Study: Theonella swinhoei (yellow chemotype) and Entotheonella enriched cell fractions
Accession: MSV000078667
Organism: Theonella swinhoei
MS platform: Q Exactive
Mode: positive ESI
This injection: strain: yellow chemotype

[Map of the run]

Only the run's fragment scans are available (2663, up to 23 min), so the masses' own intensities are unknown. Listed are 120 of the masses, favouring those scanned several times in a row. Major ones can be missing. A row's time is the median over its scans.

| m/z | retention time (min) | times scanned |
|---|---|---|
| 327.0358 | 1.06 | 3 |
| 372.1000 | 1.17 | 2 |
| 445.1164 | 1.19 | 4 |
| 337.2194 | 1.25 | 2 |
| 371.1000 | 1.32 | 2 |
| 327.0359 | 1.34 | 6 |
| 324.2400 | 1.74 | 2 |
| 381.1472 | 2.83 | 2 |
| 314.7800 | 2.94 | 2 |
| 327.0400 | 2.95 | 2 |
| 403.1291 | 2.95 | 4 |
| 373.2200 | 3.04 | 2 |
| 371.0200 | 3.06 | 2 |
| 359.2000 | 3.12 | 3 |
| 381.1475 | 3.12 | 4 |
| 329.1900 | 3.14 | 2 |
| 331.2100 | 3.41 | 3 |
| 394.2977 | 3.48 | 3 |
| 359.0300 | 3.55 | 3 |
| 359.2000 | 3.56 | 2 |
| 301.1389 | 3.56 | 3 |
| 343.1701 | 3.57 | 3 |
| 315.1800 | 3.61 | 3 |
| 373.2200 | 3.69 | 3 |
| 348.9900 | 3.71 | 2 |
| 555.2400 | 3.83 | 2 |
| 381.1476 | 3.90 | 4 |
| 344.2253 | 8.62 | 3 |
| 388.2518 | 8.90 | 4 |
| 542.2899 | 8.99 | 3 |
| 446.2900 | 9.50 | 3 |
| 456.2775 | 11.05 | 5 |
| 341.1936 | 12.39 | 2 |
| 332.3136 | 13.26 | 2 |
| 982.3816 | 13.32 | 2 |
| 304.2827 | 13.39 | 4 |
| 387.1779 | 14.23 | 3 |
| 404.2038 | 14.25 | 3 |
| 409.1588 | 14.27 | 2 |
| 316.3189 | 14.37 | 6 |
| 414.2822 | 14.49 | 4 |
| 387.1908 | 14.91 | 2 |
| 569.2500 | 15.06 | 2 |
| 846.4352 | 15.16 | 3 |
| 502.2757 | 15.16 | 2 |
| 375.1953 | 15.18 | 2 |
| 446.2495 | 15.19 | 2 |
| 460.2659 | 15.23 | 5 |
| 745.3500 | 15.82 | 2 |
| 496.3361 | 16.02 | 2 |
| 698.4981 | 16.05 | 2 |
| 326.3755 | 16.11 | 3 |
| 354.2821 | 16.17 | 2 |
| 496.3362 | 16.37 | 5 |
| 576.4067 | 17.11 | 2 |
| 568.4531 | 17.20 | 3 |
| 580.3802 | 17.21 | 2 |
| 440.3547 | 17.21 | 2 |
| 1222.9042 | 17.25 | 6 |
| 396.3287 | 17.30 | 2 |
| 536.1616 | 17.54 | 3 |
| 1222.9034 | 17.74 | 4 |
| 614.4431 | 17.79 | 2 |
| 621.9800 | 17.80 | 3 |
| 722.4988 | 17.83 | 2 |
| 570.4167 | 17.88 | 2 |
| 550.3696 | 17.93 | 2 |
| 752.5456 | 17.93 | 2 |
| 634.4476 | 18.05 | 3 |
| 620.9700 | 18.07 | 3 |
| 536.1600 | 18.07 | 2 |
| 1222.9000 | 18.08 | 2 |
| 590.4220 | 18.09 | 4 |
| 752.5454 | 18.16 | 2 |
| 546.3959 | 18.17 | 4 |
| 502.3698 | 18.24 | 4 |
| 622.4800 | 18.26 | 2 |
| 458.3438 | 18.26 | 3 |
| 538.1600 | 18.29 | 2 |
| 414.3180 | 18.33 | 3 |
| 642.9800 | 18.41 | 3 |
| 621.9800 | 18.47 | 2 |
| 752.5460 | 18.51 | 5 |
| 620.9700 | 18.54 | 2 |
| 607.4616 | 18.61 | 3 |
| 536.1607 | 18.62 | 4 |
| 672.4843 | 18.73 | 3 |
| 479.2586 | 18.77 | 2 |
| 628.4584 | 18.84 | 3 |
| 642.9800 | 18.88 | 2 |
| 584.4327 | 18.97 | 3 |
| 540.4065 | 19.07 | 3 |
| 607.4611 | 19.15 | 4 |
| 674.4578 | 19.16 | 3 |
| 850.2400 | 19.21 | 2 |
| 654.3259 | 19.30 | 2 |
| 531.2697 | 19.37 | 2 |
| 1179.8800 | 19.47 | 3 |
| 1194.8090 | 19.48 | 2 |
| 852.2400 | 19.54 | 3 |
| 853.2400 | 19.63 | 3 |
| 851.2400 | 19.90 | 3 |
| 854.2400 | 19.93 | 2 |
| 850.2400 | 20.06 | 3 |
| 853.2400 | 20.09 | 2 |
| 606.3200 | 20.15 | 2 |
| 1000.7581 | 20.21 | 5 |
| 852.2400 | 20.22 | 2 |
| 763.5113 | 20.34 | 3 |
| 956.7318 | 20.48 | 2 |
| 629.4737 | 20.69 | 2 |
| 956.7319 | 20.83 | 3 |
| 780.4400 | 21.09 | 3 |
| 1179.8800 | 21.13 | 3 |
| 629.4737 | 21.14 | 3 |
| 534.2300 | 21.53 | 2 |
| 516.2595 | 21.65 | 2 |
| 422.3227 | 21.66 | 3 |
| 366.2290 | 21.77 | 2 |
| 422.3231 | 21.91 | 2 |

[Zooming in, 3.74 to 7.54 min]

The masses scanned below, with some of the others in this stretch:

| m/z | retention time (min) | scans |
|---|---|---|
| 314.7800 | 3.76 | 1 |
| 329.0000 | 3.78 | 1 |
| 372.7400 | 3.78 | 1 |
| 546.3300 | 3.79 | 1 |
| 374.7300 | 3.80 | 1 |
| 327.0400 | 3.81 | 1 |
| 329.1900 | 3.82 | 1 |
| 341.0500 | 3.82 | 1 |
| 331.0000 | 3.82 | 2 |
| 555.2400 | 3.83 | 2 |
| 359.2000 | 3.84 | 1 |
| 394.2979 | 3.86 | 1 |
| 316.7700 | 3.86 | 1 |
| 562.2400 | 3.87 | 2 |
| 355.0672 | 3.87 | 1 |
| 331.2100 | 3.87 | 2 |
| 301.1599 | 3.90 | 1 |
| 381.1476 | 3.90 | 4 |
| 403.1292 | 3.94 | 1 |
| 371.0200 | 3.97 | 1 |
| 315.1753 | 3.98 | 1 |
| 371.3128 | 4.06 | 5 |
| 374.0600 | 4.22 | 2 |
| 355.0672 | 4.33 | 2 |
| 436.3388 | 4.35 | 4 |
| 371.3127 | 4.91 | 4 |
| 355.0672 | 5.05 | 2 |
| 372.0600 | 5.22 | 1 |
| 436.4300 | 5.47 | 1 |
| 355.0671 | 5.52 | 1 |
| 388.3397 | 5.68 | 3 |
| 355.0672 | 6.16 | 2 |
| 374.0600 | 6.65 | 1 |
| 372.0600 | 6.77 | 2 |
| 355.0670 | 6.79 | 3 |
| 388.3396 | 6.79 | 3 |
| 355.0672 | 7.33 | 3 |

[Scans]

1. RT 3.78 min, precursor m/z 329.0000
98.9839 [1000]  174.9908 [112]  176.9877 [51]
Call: Likely formula C10H14N2O4S2 ([M+K]+, ion C10H14KN2O4S2+). (p = 1.00). Likely class: Benzene and substituted derivatives.
Annotated peaks:
  98.9839 C2H4KO2+
  176.9877 C6H6KN2S+

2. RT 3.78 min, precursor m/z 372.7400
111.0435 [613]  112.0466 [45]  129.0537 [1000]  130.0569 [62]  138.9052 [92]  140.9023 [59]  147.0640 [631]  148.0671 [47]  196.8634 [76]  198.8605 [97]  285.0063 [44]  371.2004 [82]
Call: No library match. No formula scored well. Small ions: 129.0537 C6H9O3+, 111.0435 C6H7O2+.

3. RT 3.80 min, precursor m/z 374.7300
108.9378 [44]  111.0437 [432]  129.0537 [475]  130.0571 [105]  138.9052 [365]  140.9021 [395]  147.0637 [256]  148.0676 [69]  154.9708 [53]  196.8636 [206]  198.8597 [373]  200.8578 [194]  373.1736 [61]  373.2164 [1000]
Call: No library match. No formula scored well. Small ions: 129.0537 C6H9O3+, 111.0437 C6H7O2+.

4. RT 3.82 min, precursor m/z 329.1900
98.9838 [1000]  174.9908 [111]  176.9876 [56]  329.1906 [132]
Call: Ion formula probably C15H30NaO6+. This ion alone may not settle the call. (p = 0.53)

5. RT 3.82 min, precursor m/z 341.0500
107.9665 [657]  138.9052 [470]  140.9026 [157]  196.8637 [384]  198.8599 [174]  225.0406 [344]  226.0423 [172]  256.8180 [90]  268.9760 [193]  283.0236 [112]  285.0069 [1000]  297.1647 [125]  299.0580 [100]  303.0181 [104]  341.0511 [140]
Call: Reads as siloxane background ion. A better scan would help confirm this. (p = 0.93)

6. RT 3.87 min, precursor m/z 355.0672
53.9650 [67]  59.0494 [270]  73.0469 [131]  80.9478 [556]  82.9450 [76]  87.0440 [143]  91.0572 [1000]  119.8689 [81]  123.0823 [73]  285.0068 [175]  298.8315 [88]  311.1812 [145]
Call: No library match. No formula scored well. Small ions: 87.0440 C4H7O2+, 59.0494 C3H7O+.

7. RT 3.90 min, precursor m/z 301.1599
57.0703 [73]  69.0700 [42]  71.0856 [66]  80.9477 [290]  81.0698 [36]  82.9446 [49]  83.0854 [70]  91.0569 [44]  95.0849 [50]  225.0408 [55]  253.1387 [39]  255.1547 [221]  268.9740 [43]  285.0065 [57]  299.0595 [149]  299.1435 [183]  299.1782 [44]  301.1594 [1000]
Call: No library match. No formula scored well. Precursor loses CH2O2 to 255.1547. Small ions: 95.0849 C7H11+, 83.0854 C6H11+, 81.0698 C6H9+, 71.0856 C5H11+, 69.0700 C5H9+.

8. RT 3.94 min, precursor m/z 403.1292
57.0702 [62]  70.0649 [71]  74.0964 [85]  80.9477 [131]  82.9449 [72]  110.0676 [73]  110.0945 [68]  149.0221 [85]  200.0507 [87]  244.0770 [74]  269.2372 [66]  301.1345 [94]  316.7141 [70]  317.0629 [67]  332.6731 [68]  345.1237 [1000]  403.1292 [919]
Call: Ion formula probably C14H24N2NaO10+. (p = 0.64). Likely class: Carboxylic acids and derivatives.
Annotated peaks:
  57.0702 C4H9+
  70.0649 C4H8N+
  74.0964 C4H12N+
  149.0221 C8H5O3+
  244.0770 C8H15NNaO6+
  301.1345 C11H22N2NaO6+
  345.1237 C12H22N2NaO8+ (loss of C2H2O2)
  403.1292 precursor
Chance of each structure for C14H24N2O10 [M+Na]+:
  EGTA, O=C(O)CN(CCOCCOCCN(CC(=O)O)CC(=O)O)CC(=O)O: 16%
  not listed: 84%

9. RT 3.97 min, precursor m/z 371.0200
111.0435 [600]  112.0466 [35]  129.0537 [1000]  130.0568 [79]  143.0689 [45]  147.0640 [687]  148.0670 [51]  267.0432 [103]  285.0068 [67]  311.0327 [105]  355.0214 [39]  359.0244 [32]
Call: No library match. No formula scored well. Small ions: 129.0537 C6H9O3+, 111.0435 C6H7O2+.

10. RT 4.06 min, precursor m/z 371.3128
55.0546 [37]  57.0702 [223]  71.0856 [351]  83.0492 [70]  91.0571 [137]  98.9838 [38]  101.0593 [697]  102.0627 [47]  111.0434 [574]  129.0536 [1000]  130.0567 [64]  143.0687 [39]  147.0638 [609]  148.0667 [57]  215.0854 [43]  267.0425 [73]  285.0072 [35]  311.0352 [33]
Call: C22H42O4, seen as [M+H]+. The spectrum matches Di(2-ethylhexyl) adipate, CCCCC(CC)COC(=O)CCCCC(=O)OCC(CC)CCCC (MSI level 2). (Lipids and lipid-like molecules > Fatty Acyls).
Annotated peaks:
  55.0546 C4H7+
  57.0702 C4H9+ (*CCCC)
  71.0856 C5H11+
  83.0492 C5H7O+
  101.0593 C5H9O2+
  111.0434 C6H7O2+
  129.0536 C6H9O3+
  147.0638 C6H11O4+

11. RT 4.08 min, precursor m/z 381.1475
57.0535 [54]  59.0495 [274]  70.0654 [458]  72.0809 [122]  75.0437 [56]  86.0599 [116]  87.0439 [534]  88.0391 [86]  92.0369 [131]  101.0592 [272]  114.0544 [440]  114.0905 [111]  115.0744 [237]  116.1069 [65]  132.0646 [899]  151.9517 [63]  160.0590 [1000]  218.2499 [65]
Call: Tentatively EGTA, O=C(O)CN(CCOCCOCCN(CC(=O)O)CC(=O)O)CC(=O)O (C14H24N2O10, [M+H]+). (p = 0.58). Likely class: Carboxylic acids and derivatives.
Annotated peaks:
  59.0495 C3H7O+
  70.0654 C4H8N+
  72.0809 C4H10N+
  75.0437 C3H7O2+
  86.0599 C4H8NO+
  87.0439 C4H7O2+
  88.0391 C3H6NO2+
  92.0369 C5H4N2+•
  101.0592 C5H9O2+
  114.0544 C5H8NO2+
  114.0905 C6H12NO+
  115.0744 C6H11O2+
  116.1069 C6H14NO+
  132.0646 C5H10NO3+
  160.0590 C6H10NO4+
Chance of each structure for C14H24N2O10 [M+H]+:
  EGTA, O=C(O)CN(CCOCCOCCN(CC(=O)O)CC(=O)O)CC(=O)O: 58%
  CC(OCCN(CC(=O)O)CC(=O)O)OCCN(CC(=O)O)CC(=O)O: 6%
  CCN(CC(=O)O)C(OCCOC(C(=O)O)N(CC)CC(=O)O)C(=O)O: 6%
  O=C(O)CN(CCN(CC(=O)O)C(CCO)(CCO)C(=O)O)CC(=O)O: 5%
  CCN(CC(=O)O)C(OC(C)OC(C(=O)O)N(CC)CC(=O)O)C(=O)O: 4%
  not listed: 21%

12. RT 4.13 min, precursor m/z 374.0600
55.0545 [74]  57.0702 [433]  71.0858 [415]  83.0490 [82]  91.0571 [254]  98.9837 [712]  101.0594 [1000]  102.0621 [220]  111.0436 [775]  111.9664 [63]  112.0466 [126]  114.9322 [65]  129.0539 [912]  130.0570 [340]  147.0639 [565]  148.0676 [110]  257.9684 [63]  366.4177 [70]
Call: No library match. Candidate ion formulas, none certain: C14H17NO9P+, score 0.41. Small ions: 129.0539 C6H9O3+, 111.0436 C6H7O2+, 101.0594 C5H9O2+, 83.0490 C5H7O+, 55.0545 C4H7+.

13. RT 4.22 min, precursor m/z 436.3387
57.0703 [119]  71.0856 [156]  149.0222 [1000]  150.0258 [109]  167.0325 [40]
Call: Likely formula C26H42O4 ([M+NH4]+, ion C26H46NO4+). (p = 0.90). Likely class: Benzene and substituted derivatives.
Annotated peaks:
  57.0703 C4H9+
  71.0856 C5H11+
  149.0222 C8H5O3+
  167.0325 C8H7O4+
Chance of each structure for C26H42O4 [M+NH4]+:
  Dinonyl phthalate, CCCCCCCCCOC(=O)c1ccccc1C(=O)OCCCCCCCCC: 11%
  Octyl decyl phthalate, CCCCCCCCCCOC(=O)c1ccccc1C(=O)OCCCCCCCC: 5%
  1-O-heptyl 2-O-undecyl benzene-1,2-dicarboxylate, CCCCCCCCCCCOC(=O)c1ccccc1C(=O)OCCCCCCC: 4%
  bis(2-ethylheptyl) benzene-1,2-dicarboxylate, CCCCCC(CC)COC(=O)c1ccccc1C(=O)OCC(CC)CCCCC: 3%
  not listed: 77%

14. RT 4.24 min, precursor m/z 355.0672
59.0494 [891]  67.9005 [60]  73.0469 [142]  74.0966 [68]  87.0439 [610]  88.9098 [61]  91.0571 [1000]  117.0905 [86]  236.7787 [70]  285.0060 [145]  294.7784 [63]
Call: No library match. No formula scored well. Small ions: 117.0905 C6H13O2+, 87.0439 C4H7O2+, 74.0966 C4H12N+, 59.0494 C3H7O+.

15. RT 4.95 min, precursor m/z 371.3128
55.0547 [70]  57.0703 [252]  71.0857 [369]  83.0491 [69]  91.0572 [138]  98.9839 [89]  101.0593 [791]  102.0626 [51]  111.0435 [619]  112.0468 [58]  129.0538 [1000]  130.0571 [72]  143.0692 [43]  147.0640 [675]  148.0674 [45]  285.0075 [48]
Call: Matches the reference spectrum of Di(2-ethylhexyl) adipate. Formula C22H42O4, ion [M+H]+, structure CCCCC(CC)COC(=O)CCCCC(=O)OCC(CC)CCCC. Compound class: Lipids and lipid-like molecules > Fatty Acyls.
Annotated peaks:
  55.0547 C4H7+
  57.0703 C4H9+ (*CCCC)
  71.0857 C5H11+
  83.0491 C5H7O+
  101.0593 C5H9O2+
  111.0435 C6H7O2+
  129.0538 C6H9O3+
  147.0640 C6H11O4+

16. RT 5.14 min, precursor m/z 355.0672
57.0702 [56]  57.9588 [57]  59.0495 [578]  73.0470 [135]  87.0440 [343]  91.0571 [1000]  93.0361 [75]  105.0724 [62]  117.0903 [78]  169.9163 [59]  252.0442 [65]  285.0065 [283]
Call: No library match. No formula scored well. Small ions: 117.0903 C6H13O2+, 87.0440 C4H7O2+, 57.0702 C4H9+.

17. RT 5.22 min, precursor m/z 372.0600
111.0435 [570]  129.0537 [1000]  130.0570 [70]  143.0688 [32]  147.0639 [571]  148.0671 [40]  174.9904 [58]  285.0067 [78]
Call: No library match. No formula scored well. Small ions: 129.0537 C6H9O3+, 111.0435 C6H7O2+.

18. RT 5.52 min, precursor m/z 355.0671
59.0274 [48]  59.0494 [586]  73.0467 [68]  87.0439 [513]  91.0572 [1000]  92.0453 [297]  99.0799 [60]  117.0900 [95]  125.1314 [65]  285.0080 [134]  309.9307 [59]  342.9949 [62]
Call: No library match. No formula scored well. Small ions: 125.1314 C9H17+, 99.0799 C6H11O+, 87.0439 C4H7O2+, 59.0494 C3H7O+.

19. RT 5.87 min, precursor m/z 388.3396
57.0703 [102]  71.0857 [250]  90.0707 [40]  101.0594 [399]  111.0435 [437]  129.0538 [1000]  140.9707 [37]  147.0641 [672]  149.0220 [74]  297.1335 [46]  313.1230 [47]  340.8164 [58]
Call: The ion is C22H46NO4+. (p = 1.00). Likely class: Fatty Acyls.
Annotated peaks:
  57.0703 C4H9+
  71.0857 C5H11+
  101.0594 C5H9O2+
  111.0435 C6H7O2+
  129.0538 C6H9O3+
  147.0641 C6H11O4+

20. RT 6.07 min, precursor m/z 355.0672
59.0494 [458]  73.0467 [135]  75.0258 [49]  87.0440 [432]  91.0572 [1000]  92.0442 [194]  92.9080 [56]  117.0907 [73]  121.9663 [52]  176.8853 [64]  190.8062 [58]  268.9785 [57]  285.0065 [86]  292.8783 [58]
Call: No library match. No formula scored well. Small ions: 117.0907 C6H13O2+, 87.0440 C4H7O2+, 59.0494 C3H7O+.

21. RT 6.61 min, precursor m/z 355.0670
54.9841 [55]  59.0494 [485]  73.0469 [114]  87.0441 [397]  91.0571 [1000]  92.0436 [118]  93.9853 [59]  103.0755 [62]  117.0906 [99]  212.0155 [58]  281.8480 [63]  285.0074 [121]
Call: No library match. No formula scored well. Small ions: 117.0906 C6H13O2+, 87.0441 C4H7O2+, 59.0494 C3H7O+.

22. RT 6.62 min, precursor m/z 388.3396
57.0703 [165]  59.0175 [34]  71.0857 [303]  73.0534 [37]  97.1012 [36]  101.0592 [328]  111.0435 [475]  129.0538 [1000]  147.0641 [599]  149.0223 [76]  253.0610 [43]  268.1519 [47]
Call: The ion is C22H46NO4+. (p = 1.00). Likely class: Fatty Acyls.
Annotated peaks:
  57.0703 C4H9+
  71.0857 C5H11+
  101.0592 C5H9O2+
  111.0435 C6H7O2+
  129.0538 C6H9O3+
  147.0641 C6H11O4+

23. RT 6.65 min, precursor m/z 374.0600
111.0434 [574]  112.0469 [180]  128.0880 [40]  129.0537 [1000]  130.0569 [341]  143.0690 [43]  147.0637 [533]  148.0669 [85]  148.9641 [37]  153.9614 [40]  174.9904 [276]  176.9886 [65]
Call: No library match. No formula scored well. Small ions: 129.0537 C6H9O3+, 111.0434 C6H7O2+.

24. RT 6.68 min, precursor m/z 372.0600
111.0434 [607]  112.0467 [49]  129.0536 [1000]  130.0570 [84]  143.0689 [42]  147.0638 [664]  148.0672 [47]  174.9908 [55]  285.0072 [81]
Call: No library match. No formula scored well. Small ions: 129.0536 C6H9O3+, 111.0434 C6H7O2+.

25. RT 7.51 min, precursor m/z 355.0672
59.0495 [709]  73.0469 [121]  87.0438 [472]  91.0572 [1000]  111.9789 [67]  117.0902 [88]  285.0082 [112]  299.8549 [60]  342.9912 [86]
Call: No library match. No formula scored well. Small ions: 117.0902 C6H13O2+, 87.0438 C4H7O2+, 59.0495 C3H7O+.

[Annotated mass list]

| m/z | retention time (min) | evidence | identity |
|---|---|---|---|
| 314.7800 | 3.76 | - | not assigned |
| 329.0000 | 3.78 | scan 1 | probably C10H14N2O4S2 [M+K]+ |
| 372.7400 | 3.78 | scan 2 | not assigned |
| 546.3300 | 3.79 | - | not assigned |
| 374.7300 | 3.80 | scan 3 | not assigned |
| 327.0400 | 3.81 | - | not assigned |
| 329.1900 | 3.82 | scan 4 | tentatively C15H30NaO6+ |
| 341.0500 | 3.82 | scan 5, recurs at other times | probably a siloxane background ion (perhaps background, or a peak's tail) |
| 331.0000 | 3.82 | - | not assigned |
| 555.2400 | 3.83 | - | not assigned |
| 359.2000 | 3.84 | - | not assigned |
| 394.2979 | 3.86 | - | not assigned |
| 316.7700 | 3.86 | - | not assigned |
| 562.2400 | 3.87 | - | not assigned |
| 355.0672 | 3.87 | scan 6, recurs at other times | not assigned (perhaps background, or a peak's tail) |
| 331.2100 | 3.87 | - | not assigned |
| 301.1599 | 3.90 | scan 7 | not assigned |
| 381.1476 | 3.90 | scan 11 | tentatively EGTA, C14H24N2O10 [M+H]+, usually a lab contaminant |
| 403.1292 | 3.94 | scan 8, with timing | probably [M+Na]+ of the molecule that gives 381.1476 (tentatively EGTA), usually a lab contaminant |
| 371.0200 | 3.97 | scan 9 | not assigned |
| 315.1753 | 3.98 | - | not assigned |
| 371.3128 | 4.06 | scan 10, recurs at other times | putatively Di(2-ethylhexyl) adipate, C22H42O4 [M+H]+, usually a lab contaminant (perhaps background, or a peak's tail) |
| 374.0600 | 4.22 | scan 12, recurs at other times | not assigned (perhaps background, or a peak's tail) |
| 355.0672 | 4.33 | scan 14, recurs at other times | not assigned (perhaps background, or a peak's tail) |
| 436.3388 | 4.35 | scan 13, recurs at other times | probably C26H42O4 [M+NH4]+ (perhaps background, or a peak's tail) |
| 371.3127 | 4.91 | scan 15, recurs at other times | putatively Di(2-ethylhexyl) adipate, C22H42O4 [M+H]+, usually a lab contaminant (perhaps background, or a peak's tail) |
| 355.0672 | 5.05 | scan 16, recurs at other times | not assigned (perhaps background, or a peak's tail) |
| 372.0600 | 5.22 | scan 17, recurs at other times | not assigned (perhaps background, or a peak's tail) |
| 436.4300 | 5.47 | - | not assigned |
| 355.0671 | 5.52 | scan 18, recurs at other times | not assigned (perhaps background, or a peak's tail) |
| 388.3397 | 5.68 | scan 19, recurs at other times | C22H46NO4+ (perhaps background, or a peak's tail) |
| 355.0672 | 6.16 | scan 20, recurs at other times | not assigned (perhaps background, or a peak's tail) |
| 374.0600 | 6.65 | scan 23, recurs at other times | not assigned (perhaps background, or a peak's tail) |
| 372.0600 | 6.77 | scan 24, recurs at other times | not assigned (perhaps background, or a peak's tail) |
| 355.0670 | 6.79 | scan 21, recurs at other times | not assigned (perhaps background, or a peak's tail) |
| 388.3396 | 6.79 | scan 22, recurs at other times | C22H46NO4+ (perhaps background, or a peak's tail) |
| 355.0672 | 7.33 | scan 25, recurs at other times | not assigned (perhaps background, or a peak's tail) |

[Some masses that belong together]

- At 3.90 min, 2 masses probably come from one molecule, tentatively EGTA (C14H24N2O10), usually a lab contaminant: 381.1476 [M+H]+ and 403.1292 [M+Na]+.